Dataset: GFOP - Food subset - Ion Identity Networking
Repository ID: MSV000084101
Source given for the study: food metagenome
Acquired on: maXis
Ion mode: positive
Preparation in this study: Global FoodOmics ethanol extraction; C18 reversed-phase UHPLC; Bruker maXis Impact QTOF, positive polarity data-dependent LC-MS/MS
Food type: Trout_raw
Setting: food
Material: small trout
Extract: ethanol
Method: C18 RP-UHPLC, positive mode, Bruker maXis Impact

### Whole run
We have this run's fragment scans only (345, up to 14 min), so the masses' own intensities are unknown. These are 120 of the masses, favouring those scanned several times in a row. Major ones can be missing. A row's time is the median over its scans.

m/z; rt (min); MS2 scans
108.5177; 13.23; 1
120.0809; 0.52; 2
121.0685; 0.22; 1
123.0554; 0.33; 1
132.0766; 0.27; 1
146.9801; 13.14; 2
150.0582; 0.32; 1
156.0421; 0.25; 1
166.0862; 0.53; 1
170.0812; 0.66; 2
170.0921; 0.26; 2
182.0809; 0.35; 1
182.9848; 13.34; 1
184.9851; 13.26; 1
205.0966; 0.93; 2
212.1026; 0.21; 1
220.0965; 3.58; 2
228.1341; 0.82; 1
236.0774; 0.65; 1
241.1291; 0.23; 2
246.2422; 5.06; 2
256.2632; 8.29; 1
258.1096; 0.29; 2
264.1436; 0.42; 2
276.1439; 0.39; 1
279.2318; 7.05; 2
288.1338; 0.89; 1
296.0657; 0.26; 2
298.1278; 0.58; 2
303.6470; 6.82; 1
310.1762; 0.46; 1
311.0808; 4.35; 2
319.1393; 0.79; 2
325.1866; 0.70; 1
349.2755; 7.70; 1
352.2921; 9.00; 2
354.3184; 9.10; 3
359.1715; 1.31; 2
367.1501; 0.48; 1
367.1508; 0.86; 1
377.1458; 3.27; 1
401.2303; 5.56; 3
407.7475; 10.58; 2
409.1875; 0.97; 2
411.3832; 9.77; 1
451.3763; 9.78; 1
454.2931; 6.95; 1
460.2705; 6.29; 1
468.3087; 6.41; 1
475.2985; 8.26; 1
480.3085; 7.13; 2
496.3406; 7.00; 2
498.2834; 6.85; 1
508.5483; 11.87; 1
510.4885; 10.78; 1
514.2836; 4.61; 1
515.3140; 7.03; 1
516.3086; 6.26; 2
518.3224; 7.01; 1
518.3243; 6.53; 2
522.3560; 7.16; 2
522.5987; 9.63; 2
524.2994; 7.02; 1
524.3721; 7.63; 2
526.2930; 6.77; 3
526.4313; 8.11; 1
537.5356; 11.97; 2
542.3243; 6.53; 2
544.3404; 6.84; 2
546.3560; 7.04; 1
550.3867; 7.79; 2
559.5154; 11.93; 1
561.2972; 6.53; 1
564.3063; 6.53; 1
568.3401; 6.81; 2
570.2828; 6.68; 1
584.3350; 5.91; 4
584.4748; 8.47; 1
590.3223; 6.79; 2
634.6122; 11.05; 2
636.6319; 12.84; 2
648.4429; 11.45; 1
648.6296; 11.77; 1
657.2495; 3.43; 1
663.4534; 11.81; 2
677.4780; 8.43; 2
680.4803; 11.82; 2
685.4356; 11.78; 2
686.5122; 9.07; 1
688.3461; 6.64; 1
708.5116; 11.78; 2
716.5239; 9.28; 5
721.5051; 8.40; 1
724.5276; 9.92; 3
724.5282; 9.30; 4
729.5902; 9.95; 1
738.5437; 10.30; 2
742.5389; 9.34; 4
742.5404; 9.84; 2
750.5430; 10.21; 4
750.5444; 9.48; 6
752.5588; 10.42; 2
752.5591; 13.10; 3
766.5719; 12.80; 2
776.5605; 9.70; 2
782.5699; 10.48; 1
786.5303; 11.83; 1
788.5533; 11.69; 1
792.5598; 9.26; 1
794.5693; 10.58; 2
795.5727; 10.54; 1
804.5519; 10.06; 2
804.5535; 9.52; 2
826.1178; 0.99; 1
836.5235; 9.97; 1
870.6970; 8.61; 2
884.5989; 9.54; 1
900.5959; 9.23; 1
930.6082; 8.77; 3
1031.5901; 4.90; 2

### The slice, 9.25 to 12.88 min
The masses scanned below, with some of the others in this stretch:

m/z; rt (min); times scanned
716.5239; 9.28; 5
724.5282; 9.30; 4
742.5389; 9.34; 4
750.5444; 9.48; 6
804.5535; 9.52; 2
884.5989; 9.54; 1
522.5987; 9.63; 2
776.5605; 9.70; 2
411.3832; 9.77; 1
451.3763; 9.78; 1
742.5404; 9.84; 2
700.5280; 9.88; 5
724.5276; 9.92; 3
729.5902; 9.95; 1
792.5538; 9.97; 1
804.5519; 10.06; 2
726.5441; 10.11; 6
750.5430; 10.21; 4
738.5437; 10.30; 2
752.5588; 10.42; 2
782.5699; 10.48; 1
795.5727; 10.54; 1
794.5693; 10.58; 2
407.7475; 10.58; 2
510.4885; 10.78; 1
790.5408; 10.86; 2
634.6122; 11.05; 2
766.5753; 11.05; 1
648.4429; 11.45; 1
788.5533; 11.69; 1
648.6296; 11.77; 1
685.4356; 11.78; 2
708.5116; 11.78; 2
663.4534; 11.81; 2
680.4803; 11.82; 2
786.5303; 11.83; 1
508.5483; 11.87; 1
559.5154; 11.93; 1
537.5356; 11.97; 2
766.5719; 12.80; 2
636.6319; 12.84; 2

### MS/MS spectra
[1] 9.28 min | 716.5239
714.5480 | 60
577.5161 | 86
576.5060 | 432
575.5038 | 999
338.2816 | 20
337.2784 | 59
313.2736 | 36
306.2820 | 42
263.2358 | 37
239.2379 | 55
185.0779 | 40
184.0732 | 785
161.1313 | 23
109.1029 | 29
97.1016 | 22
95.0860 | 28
The ion is C39H75NO8P+. (p = 1.00). Class: Glycerophospholipids.
Annotated peaks: 239.2379: C16H31O+ | 575.5038: C37H67O4+

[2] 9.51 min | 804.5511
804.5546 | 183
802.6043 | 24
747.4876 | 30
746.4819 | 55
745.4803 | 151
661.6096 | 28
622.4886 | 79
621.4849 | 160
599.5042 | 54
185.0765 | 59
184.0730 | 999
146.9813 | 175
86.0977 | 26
Lipid PC 38:7 (C46H78NO8P, [M+H]+); chains and positions are not fixed. (p = 0.94).
Annotated peaks: 599.5042: C39H67O4+ | 745.4803: C43H70O8P+ loss of C3H9N | 804.5546: precursor

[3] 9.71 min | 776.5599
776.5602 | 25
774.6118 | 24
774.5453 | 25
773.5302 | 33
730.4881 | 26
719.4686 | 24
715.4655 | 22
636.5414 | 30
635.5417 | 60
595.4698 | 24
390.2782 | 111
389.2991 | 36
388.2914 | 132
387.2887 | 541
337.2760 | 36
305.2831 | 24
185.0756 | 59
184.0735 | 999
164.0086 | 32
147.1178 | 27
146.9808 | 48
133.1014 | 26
The ion is C45H79NO7P+. (p = 0.92).
Annotated peaks: 387.2887: C25H39O3+ | 635.5417: C43H71O3+ | 776.5602: precursor

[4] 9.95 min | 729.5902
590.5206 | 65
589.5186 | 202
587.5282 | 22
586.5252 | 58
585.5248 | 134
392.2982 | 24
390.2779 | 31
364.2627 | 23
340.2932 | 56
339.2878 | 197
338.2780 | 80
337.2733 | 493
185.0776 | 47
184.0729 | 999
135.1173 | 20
sphingomyelin; SM 36:2;O2; C41H81N2O6P; [M+H]+. Only the total of carbons and double bonds is known.
Annotated peaks: 337.2733: C21H37O3+ | 339.2878: C21H39O3+

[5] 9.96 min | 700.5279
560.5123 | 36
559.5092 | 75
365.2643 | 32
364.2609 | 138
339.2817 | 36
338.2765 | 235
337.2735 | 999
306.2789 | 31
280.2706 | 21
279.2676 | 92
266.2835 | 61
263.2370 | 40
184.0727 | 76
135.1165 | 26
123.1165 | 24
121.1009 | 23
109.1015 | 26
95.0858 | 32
The ion is C39H75NO7P+. (p = 1.00).
Annotated peaks: 266.2835: C18H36N+ | 279.2676: C19H35O+ | 337.2735: C21H37O3+ | 364.2609: C18H39NO4P+ | 559.5092: C37H67O3+

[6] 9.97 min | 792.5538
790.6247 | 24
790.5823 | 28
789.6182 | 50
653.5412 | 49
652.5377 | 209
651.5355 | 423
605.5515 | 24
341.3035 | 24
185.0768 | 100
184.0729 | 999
The ion is C45H79NO8P+. (p = 0.97).
Annotated peaks: 651.5355: C43H71O4+

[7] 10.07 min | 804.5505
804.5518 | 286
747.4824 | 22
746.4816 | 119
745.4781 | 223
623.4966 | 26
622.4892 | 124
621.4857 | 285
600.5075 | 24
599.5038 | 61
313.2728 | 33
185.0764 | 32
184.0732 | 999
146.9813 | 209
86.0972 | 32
Lipid PC 38:7 (C46H78NO8P, [M+H]+); chains and positions are not fixed. (p = 0.94).
Annotated peaks: 599.5038: C39H67O4+ | 745.4781: C43H70O8P+ loss of C3H9N | 804.5518: precursor

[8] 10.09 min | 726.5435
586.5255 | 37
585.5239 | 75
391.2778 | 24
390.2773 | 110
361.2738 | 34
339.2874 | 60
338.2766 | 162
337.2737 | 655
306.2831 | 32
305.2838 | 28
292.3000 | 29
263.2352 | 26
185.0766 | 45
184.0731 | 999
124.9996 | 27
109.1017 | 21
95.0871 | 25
The ion is C41H77NO7P+. (p = 0.99).
Annotated peaks: 337.2737: C21H37O3+ | 585.5239: C39H69O3+

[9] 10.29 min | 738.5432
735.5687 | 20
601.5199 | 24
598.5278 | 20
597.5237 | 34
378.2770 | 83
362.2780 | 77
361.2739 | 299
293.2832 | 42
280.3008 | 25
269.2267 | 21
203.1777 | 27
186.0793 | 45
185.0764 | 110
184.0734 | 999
ether phosphatidylcholine; PC O-34:5; C42H76NO7P; [M+H]+.
Annotated peaks: 293.2832: C20H37O+ | 361.2739: C23H37O3+ | 378.2770: C19H41NO4P+

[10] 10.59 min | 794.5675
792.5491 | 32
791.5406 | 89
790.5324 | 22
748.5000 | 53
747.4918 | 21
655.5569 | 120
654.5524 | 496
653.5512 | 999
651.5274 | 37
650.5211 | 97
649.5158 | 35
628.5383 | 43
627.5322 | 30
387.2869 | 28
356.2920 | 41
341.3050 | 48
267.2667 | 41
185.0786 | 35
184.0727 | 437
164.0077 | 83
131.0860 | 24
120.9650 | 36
The ion is C45H81NO8P+. (p = 1.00).
Annotated peaks: 341.3050: C21H41O3+ | 653.5512: C43H73O4+

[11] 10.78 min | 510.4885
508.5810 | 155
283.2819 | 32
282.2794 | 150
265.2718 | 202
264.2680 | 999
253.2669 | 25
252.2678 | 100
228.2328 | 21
Fragments are those of a ceramide. Mass fits Cer 18:1;O2/14:0, C32H63NO3, as [M+H]+. Double-bond positions are not determined.
Annotated peaks: 252.2678: C17H34N+ | 264.2680: C18H34N+ | 282.2794: C18H36NO+

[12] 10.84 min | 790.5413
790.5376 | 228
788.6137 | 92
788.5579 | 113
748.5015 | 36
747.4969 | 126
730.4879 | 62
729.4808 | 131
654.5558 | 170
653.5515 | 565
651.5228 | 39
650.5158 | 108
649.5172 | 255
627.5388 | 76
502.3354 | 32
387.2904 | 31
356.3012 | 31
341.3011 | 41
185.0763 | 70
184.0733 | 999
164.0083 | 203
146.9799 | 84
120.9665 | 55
The ion is C45H77NO8P+. (p = 0.93).
Annotated peaks: 650.5158: C42H68NO4+ | 653.5515: C43H73O4+ | 747.4969: C43H72O8P+ loss of C2H5N | 790.5376: precursor

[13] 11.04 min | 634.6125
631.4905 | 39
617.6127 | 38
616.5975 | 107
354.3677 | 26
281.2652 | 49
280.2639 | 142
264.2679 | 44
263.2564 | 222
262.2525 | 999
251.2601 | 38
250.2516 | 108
Ion C41H80NO3+, likely [M+H]+ of C41H79NO3; structure open. (p = 0.96). Class: Fatty Acyls.
Annotated peaks: 262.2525: C18H32N+ | 264.2679: C18H34N+ | 280.2639: C18H34NO+

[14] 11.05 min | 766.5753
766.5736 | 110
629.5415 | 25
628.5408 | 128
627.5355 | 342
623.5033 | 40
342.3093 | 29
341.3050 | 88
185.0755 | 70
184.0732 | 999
ether phosphatidylcholine; PC O-36:5; C44H80NO7P; [M+H]+.
Annotated peaks: 341.3050: C21H41O3+ | 627.5355: C41H71O4+ | 766.5736: precursor

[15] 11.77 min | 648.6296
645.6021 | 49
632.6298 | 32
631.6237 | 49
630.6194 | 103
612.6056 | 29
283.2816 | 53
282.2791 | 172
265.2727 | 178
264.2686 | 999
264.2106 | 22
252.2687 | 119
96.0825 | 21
Cer 18:1;O2/24:1, C42H81NO3, [M+H]+; ceramide by its class-specific fragments.
Annotated peaks: 252.2687: C17H34N+ | 264.2686: C18H34N+ | 282.2791: C18H36NO+ | 630.6194: C42H80NO2+ loss of H2O

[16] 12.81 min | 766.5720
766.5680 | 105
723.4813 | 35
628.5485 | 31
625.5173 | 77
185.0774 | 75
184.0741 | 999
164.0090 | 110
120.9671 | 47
Lipid: PC O-36:5 (C44H80NO7P, [M+H]+). Sum composition; the individual chains are not resolved.

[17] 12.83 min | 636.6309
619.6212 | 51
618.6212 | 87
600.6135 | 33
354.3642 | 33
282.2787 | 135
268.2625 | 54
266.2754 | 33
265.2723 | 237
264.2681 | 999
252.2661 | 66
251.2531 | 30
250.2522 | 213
The fragments point to ceramide: Cer 18:1;O2/23:0, C41H81NO3, [M+H]+.
Annotated peaks: 250.2522: C17H32N+ | 264.2681: C18H34N+ | 268.2625: C17H34NO+ | 282.2787: C18H36NO+ | 618.6212: C41H80NO2+ loss of H2O

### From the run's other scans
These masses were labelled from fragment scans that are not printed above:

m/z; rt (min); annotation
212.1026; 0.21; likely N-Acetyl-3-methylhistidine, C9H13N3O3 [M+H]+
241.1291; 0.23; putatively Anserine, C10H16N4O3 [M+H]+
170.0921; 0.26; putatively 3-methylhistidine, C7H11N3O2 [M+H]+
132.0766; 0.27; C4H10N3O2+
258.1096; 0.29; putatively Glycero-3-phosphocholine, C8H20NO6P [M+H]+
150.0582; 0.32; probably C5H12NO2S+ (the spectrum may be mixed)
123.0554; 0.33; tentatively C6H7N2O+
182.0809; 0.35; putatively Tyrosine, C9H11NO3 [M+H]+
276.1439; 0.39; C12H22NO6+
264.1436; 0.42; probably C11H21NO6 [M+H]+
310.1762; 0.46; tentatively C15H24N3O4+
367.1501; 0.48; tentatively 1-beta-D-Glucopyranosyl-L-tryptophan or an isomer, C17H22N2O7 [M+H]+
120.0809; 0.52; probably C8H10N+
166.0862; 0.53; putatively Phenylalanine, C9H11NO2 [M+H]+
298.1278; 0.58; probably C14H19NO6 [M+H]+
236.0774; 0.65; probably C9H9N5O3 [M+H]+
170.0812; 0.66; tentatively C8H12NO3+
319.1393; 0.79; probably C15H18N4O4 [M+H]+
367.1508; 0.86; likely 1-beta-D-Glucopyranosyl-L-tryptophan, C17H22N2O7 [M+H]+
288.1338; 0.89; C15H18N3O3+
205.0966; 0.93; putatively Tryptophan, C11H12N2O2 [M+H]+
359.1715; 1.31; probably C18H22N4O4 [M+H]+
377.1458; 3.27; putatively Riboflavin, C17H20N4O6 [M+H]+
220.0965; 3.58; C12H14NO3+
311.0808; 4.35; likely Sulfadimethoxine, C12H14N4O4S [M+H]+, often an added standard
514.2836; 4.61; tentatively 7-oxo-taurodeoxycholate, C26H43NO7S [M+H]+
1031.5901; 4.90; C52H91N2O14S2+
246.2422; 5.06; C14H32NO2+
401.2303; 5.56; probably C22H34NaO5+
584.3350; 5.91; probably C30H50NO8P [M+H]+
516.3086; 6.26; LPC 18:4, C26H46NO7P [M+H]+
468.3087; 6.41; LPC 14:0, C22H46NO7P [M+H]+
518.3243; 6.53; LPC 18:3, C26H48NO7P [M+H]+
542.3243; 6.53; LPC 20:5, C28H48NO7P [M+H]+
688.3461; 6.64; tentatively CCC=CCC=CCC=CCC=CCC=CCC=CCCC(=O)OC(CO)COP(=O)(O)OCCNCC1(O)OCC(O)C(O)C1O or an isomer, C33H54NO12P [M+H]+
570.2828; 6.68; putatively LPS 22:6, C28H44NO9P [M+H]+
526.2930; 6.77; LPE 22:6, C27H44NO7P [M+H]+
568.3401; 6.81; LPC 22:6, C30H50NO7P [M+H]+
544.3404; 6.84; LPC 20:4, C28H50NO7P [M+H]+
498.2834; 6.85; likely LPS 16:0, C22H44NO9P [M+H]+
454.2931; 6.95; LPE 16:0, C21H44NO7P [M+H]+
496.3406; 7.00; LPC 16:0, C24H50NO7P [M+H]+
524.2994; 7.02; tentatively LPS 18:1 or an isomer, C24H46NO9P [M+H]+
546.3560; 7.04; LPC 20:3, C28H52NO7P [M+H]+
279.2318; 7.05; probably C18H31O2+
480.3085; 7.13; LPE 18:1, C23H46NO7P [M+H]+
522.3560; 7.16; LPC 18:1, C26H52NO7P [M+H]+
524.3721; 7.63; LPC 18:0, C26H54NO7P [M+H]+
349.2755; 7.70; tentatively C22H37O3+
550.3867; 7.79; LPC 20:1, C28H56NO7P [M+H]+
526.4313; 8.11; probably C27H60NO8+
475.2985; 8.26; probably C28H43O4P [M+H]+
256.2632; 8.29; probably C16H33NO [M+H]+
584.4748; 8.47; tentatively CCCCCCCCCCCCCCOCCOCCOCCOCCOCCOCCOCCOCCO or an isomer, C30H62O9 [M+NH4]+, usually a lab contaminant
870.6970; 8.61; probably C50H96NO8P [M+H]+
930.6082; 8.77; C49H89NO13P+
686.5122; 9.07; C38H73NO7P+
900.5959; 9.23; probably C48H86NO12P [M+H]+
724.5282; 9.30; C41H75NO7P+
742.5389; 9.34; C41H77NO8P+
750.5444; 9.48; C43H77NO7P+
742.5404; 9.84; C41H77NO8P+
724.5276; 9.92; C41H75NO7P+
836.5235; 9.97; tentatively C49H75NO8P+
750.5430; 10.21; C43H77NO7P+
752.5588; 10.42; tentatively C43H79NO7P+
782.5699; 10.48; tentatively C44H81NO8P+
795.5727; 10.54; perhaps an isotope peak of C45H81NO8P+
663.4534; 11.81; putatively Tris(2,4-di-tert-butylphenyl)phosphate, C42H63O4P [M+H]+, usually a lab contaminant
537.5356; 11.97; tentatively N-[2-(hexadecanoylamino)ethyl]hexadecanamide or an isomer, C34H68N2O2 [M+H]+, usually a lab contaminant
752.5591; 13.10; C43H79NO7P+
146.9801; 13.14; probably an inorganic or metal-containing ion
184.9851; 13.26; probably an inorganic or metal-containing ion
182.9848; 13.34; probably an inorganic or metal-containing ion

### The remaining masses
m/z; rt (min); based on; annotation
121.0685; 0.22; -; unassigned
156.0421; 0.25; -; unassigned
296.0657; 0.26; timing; probably [M+K]+ of the molecule that gives 258.1096 (putatively Glycero-3-phosphocholine)
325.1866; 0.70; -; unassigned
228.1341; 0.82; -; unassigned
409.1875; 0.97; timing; probably [2M+H]+ of the molecule that gives 205.0966 (putatively Tryptophan)
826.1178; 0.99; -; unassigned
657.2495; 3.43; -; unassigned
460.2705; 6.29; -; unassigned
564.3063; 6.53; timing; probably [M+Na]+ of the molecule that gives 542.3243 (LPC 20:5)
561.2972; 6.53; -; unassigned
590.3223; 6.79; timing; probably [M+Na]+ of the molecule that gives 568.3401 (LPC 22:6)
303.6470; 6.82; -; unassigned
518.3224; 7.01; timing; probably [M+Na]+ of the molecule that gives 496.3406 (LPC 16:0)
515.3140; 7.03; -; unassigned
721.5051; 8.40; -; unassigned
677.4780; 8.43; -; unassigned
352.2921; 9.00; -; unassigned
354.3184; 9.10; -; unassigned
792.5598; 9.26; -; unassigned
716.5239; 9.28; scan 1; C39H75NO8P+
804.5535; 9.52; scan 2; PC 38:7, C46H78NO8P [M+H]+
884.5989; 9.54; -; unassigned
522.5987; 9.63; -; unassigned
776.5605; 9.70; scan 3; C45H79NO7P+
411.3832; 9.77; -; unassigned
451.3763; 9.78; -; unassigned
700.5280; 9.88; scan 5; C39H75NO7P+
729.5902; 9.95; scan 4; SM 36:2;O2, C41H81N2O6P [M+H]+
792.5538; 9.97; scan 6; C45H79NO8P+
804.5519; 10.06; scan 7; PC 38:7, C46H78NO8P [M+H]+
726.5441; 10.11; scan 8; C41H77NO7P+
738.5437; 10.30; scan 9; PC O-34:5, C42H76NO7P [M+H]+
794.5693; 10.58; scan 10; C45H81NO8P+
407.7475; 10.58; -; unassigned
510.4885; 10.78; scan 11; Cer 18:1;O2/14:0, C32H63NO3 [M+H]+
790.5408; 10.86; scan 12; C45H77NO8P+
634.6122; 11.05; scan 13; probably C41H79NO3 [M+H]+
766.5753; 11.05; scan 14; PC O-36:5, C44H80NO7P [M+H]+
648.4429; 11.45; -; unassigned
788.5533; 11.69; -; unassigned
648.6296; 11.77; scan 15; Cer 18:1;O2/24:1, C42H81NO3 [M+H]+
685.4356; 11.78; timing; probably [M+Na]+ of the molecule that gives 663.4534 (putatively Tris(2,4-di-tert-butylphenyl)phosphate), usually a lab contaminant
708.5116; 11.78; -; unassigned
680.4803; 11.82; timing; probably [M+NH4]+ of the molecule that gives 663.4534 (putatively Tris(2,4-di-tert-butylphenyl)phosphate), usually a lab contaminant
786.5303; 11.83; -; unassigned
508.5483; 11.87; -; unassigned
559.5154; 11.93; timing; probably [M+Na]+ of the molecule that gives 537.5356 (tentatively N-[2-(hexadecanoylamino)ethyl]hexadecanamide or an isomer), usually a lab contaminant
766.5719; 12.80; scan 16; PC O-36:5, C44H80NO7P [M+H]+
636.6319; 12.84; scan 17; Cer 18:1;O2/23:0, C41H81NO3 [M+H]+
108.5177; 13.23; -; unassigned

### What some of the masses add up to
- At 0.29 min, 2 masses probably come from one molecule, putatively Glycero-3-phosphocholine (C8H20NO6P): 258.1096 [M+H]+ and 296.0657 [M+K]+.
- At 0.93 min, 2 masses probably come from one molecule, putatively Tryptophan (C11H12N2O2): 205.0966 [M+H]+ and 409.1875 [2M+H]+.
- At 6.53 min, 2 masses probably come from one molecule, LPC 20:5 (C28H48NO7P): 542.3243 [M+H]+ and 564.3063 [M+Na]+.
- At 6.81 min, 2 masses probably come from one molecule, LPC 22:6 (C30H50NO7P): 568.3401 [M+H]+ and 590.3223 [M+Na]+.
- At 7.00 min, 2 masses probably come from one molecule, LPC 16:0 (C24H50NO7P): 496.3406 [M+H]+ and 518.3224 [M+Na]+.
- At 11.81 min, 3 masses probably come from one molecule, putatively Tris(2,4-di-tert-butylphenyl)phosphate (C42H63O4P), usually a lab contaminant: 663.4534 [M+H]+, 685.4356 [M+Na]+ and 680.4803 [M+NH4]+.
- At 11.97 min, 2 masses probably come from one molecule, tentatively N-[2-(hexadecanoylamino)ethyl]hexadecanamide or an isomer (C34H68N2O2), usually a lab contaminant: 537.5356 [M+H]+ and 559.5154 [M+Na]+.